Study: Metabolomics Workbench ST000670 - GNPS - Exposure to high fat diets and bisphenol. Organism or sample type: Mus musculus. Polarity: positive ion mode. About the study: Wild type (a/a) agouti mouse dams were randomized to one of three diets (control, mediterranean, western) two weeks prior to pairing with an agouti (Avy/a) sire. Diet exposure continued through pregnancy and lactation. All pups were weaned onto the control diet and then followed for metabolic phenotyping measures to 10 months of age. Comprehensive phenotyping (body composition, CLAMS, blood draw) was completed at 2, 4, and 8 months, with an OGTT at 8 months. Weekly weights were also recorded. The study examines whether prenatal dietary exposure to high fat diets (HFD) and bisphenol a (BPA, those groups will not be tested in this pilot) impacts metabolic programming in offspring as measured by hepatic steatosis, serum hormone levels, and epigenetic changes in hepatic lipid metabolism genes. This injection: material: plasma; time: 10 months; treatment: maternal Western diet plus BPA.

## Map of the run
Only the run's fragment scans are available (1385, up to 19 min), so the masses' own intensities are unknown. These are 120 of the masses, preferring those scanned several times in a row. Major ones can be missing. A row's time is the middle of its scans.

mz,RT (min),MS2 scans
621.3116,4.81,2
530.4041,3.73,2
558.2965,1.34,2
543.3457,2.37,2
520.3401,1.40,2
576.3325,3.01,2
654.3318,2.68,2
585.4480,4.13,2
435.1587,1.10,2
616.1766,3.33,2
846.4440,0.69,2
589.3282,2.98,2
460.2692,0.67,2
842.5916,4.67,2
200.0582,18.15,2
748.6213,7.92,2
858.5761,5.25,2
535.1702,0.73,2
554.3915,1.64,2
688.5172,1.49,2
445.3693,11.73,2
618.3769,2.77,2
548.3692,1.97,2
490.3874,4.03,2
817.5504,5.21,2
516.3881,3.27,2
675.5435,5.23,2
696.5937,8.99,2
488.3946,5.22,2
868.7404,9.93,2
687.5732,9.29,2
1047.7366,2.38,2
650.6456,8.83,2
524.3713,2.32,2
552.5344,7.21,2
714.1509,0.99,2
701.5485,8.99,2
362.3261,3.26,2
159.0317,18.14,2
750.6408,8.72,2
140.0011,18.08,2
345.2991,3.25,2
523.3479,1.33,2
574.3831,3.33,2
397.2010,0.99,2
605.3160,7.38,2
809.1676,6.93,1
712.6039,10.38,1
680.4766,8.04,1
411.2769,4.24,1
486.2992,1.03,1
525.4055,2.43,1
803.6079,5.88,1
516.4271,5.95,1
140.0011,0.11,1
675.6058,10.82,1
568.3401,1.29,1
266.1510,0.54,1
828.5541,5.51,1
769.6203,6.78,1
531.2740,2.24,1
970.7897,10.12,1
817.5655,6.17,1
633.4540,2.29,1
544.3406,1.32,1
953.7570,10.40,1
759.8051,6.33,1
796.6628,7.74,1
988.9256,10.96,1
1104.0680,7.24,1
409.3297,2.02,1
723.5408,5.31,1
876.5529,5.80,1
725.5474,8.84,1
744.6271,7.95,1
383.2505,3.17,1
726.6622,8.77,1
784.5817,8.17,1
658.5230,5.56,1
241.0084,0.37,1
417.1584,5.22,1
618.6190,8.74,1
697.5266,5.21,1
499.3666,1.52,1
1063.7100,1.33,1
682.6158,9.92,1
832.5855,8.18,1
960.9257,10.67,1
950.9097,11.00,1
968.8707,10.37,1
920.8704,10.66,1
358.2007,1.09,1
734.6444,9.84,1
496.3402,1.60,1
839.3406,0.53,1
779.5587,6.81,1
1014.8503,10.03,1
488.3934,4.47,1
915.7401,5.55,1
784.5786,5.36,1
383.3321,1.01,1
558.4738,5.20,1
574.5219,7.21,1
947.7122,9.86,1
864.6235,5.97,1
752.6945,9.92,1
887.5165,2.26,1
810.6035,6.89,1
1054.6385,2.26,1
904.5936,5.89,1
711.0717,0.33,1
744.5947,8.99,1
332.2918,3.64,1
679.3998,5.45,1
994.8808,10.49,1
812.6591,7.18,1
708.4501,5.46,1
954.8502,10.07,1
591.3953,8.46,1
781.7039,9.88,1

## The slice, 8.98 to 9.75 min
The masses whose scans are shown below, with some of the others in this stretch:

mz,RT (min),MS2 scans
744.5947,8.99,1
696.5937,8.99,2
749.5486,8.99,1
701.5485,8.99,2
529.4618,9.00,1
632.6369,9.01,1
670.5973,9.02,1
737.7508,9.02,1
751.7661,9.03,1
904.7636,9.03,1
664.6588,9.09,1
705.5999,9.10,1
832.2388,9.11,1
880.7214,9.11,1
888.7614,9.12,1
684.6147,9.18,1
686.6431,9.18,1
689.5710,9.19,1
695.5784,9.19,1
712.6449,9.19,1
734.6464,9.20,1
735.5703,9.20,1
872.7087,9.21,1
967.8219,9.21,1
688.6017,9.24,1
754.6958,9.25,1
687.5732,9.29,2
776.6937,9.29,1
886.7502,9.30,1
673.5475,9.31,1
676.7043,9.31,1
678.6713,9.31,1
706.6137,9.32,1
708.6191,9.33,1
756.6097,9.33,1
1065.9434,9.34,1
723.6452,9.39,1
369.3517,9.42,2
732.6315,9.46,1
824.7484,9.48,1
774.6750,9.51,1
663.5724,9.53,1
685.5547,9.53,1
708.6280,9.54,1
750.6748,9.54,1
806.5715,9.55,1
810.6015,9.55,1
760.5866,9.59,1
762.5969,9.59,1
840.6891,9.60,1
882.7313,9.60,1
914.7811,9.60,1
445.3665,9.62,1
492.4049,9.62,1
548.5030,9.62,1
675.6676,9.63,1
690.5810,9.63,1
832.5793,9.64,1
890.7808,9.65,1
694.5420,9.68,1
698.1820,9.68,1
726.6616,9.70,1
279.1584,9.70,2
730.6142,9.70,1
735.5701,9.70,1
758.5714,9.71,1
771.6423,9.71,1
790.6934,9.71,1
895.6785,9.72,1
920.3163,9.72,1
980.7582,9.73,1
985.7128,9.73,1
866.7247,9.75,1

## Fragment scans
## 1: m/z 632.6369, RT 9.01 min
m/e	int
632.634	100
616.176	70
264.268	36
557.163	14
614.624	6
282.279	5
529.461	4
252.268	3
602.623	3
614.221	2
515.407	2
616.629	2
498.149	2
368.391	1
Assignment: Best ion formula, uncertain: C42H82NO2+.

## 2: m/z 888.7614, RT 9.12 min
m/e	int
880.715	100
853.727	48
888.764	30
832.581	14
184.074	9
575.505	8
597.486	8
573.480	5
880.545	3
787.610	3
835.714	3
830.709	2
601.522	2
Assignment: Composition C55H102NO7+; not identified further. Much of the strong signal is not assigned to this ion.

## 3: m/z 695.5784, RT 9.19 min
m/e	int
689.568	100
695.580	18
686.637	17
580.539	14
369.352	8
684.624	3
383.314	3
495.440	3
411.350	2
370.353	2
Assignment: Likely inorganic or metal-containing ion. Estimated probability 0.80.

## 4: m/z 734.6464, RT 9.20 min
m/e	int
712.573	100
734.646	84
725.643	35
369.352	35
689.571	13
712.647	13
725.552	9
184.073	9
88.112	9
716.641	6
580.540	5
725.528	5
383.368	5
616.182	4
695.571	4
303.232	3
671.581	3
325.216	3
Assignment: Best ion formula, uncertain: C49H84NO3+. This scan alone may not settle the call.

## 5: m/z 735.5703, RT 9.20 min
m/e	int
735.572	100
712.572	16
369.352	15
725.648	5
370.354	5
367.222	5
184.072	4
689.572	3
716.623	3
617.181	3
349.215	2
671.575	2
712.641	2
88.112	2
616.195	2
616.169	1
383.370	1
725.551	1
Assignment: Best ion formula, uncertain: C49H76NaO3+. This ion alone may not settle the call.

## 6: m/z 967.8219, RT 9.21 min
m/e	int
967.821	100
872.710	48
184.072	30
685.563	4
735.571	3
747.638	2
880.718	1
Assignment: Best ion formula, uncertain: C57H112N2O7P+.

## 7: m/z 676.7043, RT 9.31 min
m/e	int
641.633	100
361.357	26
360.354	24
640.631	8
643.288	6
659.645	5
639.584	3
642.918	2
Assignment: Likely inorganic or metal-containing ion. Estimated probability 0.80.

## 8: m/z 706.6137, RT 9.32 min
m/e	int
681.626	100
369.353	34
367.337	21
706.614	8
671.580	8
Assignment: Composition C47H80NO3+; not identified further. This scan alone may not settle the call. Much of the strong signal is not assigned to this ion.

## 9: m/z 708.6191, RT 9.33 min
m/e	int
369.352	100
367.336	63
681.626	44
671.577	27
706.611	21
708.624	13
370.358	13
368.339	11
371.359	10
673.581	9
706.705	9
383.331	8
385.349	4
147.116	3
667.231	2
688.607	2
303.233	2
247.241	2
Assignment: Tentatively the lipid CE 20:4;O (C47H76O3, [M+NH4]+). What was isolated is the M+2 isotope of that ion. Estimated probability 0.58.

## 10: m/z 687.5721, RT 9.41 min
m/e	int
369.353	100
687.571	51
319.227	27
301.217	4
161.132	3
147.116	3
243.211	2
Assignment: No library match. Formula candidates: C40H80O6P+, score 0.26; C47H75O3+, score 0.22.

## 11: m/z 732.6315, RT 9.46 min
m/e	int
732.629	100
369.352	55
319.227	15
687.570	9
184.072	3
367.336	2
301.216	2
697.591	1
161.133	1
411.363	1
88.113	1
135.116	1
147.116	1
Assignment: Tentatively the lipid CE 22:5;O (C49H78O3, [M+NH4]+). Estimated probability 0.59.

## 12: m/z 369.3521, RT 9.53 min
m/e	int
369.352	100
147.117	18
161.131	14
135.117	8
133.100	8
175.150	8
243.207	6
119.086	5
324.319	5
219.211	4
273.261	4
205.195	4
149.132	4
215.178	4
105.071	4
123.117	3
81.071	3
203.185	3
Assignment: Composition C27H45+; not identified further. Estimated probability 1.00. Likely class: Steroids and steroid derivatives. Possibly formed in the source.

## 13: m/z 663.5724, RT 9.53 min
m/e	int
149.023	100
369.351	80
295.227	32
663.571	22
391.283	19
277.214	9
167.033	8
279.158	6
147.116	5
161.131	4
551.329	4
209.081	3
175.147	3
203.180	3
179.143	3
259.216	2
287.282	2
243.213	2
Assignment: Fragment formulas: 369.351 C27H45+, 295.227 C18H31O3+, 277.214 C18H29O2+, 149.023 C8H5O3+. Ion C45H75O3+, likely [M+H]+ of C45H74O3; structure open. Estimated probability 0.98. Likely class: Steroids and steroid derivatives.

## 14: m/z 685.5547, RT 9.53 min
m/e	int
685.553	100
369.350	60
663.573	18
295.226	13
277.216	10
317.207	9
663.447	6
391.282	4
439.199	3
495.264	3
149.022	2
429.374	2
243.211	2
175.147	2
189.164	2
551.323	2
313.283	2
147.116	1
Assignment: Appears at about the same time as scan 13, and together they fit one molecule, C45H74O3, as [M+H]+ there and [M+Na]+ here. That would make the ion C45H74NaO3+.

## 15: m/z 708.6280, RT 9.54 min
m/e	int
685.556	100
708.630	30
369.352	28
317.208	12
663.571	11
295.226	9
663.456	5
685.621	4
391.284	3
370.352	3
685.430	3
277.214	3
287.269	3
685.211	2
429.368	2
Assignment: Composition C47H82NO3+; not identified further. This scan alone may not settle the call. Much of the strong signal is not assigned to this ion.

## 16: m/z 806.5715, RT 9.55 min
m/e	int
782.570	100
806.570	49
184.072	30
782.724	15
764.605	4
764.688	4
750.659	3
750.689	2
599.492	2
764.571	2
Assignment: Composition C46H81NO8P+; not identified further.

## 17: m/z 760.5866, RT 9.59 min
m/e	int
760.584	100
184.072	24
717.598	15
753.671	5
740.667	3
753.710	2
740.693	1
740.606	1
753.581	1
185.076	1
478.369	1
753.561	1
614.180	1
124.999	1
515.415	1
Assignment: [M+H]+ of PC 34:1, C42H82NO8P (rule-based lipid annotation). Only the total of carbons and double bonds is known.

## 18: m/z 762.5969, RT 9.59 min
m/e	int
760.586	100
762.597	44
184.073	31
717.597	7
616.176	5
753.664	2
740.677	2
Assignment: Best ion formula, uncertain: C42H85NO8P+.

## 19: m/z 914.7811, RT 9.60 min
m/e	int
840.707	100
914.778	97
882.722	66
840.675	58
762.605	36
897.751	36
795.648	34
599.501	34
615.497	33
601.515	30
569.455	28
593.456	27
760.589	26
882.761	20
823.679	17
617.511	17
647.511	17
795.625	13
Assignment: Best ion formula, uncertain: C57H104NO7+. This scan alone may not settle the call. Estimated probability 0.89.

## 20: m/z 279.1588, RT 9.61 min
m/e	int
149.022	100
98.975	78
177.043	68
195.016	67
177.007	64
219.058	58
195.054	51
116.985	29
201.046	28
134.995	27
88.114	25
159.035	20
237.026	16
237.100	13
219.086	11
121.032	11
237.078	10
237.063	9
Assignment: Ion C16H23O4+, likely [M+H]+ of C16H22O4; structure open. Much of the strong signal is not assigned to this ion.

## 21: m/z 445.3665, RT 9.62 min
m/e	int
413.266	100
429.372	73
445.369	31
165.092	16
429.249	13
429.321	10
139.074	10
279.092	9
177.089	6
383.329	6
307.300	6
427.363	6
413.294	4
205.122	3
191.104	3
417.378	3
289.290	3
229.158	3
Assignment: Composition C29H49O3+; not identified further. This scan alone may not settle the call.

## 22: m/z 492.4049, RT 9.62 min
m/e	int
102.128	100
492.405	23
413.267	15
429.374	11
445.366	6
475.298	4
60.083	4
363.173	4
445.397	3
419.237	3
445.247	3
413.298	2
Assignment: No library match. Formula candidates: C30H54NO4+, score 0.52. The first would be C30H53NO4 as [M+H]+. Low-mass fragments fit 102.128 C6H16N+.

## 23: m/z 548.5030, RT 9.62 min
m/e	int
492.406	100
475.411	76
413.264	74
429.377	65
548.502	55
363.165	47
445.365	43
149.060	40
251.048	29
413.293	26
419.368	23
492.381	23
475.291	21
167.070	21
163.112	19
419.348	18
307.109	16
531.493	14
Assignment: Composition C35H66NO3+; not identified further. This scan alone may not settle the call. Much of the strong signal is not assigned to this ion.

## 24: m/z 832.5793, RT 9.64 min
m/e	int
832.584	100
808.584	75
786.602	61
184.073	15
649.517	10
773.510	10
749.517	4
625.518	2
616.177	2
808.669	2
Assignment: Best ion formula, uncertain: C46H84NNaO8P+. This scan alone may not settle the call.

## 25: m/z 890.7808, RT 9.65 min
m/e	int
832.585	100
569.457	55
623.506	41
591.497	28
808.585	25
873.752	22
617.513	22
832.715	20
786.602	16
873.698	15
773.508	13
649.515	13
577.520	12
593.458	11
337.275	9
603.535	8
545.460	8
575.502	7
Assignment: Peaks explained: 873.752 C55H101O7+, 617.513 C39H69O5+, 591.497 C37H67O5+, 577.520 C37H69O4+. Composition C55H104NO7+; not identified further.

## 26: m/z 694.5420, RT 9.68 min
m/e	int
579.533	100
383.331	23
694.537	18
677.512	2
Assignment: Best ion formula, uncertain: C37H77NO8P+.

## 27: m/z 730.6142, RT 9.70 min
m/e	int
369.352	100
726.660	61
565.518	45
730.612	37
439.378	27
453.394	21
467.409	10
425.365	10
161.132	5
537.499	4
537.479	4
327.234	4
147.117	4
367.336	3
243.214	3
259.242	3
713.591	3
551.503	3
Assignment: Best ion formula, uncertain: C49H80NO3+. Estimated probability 0.77. Likely class: Steroids and steroid derivatives.

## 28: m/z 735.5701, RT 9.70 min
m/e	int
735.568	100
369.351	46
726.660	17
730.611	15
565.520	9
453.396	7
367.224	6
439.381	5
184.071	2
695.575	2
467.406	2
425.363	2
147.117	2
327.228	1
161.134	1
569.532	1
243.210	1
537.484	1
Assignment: Probably CE 22:6;O, C49H76O3, as [M+Na]+. This ion alone may not settle the call. Estimated probability 0.71.

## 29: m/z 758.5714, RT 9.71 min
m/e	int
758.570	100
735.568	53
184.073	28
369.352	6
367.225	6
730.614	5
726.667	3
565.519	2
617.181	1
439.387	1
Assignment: Lipid: PC 34:2 (C42H80NO8P, [M+H]+). Sum composition; the individual chains are not resolved.

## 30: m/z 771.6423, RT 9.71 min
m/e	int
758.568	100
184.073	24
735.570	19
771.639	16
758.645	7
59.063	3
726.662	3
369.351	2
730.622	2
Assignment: Best ion formula, uncertain: C44H88N2O6P+. Much of the strong signal is not assigned to this ion.

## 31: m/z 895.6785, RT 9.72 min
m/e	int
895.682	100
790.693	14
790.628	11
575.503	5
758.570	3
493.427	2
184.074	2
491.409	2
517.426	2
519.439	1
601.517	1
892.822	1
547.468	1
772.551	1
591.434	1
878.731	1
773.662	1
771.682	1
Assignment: Best ion formula, uncertain: C57H92NaO6+.

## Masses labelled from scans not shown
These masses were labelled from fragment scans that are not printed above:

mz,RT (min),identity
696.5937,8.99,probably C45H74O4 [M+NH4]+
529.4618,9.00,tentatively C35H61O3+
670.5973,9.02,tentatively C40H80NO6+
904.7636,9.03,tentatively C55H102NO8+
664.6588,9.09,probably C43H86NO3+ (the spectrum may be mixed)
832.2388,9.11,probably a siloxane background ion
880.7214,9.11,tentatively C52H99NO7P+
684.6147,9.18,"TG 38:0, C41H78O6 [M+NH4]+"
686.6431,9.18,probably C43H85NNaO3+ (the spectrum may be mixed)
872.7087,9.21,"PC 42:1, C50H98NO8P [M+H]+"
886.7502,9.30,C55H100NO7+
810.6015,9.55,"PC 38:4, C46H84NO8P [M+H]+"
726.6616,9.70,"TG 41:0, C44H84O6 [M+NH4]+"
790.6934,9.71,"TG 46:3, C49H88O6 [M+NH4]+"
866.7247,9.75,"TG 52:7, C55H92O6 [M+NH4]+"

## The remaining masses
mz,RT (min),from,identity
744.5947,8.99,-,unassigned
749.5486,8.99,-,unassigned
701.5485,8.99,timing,probably [M+Na]+ of the molecule that gives 696.5937 (C45H74O4)
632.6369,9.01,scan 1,tentatively C42H82NO2+
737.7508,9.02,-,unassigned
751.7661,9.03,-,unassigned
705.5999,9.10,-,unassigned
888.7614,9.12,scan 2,probably C55H102NO7+ (the spectrum may be mixed)
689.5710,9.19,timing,probably [M+Na]+ of the molecule that gives 684.6147 (TG 38:0)
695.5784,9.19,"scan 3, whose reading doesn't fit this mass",unassigned
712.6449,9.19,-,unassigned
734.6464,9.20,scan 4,tentatively C49H84NO3+
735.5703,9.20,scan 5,tentatively C49H76NaO3+
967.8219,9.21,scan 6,tentatively C57H112N2O7P+
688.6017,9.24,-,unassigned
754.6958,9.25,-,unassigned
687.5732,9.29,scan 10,unassigned
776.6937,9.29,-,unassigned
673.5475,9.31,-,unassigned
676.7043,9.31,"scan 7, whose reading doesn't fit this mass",unassigned
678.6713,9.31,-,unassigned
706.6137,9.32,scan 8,probably C47H80NO3+ (the spectrum may be mixed)
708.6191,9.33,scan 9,perhaps an isotope peak of C47H80NO3+
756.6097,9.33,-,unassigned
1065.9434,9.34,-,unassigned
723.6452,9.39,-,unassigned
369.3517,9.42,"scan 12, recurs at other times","C27H45+ (perhaps background, or a peak's tail)"
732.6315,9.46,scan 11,"tentatively CE 22:5;O, C49H78O3 [M+NH4]+"
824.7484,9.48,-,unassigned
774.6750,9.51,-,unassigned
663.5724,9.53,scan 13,probably C45H74O3 [M+H]+
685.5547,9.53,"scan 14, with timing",probably [M+Na]+ of the molecule that gives 663.5724 (C45H74O3)
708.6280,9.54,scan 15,probably C47H82NO3+ (the spectrum may be mixed)
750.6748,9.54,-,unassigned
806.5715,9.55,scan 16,probably C46H81NO8P+
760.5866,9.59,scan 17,"PC 34:1, C42H82NO8P [M+H]+"
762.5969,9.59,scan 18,tentatively C42H85NO8P+
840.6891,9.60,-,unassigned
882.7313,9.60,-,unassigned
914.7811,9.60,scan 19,tentatively C57H104NO7+
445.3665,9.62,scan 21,probably C29H49O3+
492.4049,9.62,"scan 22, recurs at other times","unassigned (perhaps background, or a peak's tail)"
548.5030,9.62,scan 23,probably C35H66NO3+ (the spectrum may be mixed)
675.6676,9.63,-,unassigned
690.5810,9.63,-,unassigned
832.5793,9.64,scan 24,tentatively C46H84NNaO8P+
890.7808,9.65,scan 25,probably C55H104NO7+
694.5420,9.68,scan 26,tentatively C37H77NO8P+
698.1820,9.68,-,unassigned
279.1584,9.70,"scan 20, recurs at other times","probably C16H22O4 [M+H]+ (the spectrum may be mixed) (perhaps background, or a peak's tail)"
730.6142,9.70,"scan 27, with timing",probably [M+NH4]+ of the molecule that gives 735.5701 (likely CE 22:6;O)
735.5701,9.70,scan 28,"likely CE 22:6;O, C49H76O3 [M+Na]+"
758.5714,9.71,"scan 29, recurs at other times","PC 34:2, C42H80NO8P [M+H]+ (perhaps background, or a peak's tail)"
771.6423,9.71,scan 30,tentatively C44H88N2O6P+ (the spectrum may be mixed)
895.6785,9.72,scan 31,tentatively C57H92NaO6+
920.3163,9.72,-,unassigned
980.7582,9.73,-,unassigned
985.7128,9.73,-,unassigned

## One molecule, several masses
- At 8.99 min, 2 masses probably come from one molecule, C45H74O4: 696.5937 [M+NH4]+ and 701.5485 [M+Na]+.
- At 9.18 min, 2 masses probably come from one molecule, TG 38:0 (C41H78O6): 684.6147 [M+NH4]+ and 689.5710 [M+Na]+.
- At 9.53 min, 2 masses probably come from one molecule, C45H74O3: 663.5724 [M+H]+ and 685.5547 [M+Na]+.
- At 9.70 min, 2 masses probably come from one molecule, likely CE 22:6;O (C49H76O3): 735.5701 [M+Na]+ and 730.6142 [M+NH4]+.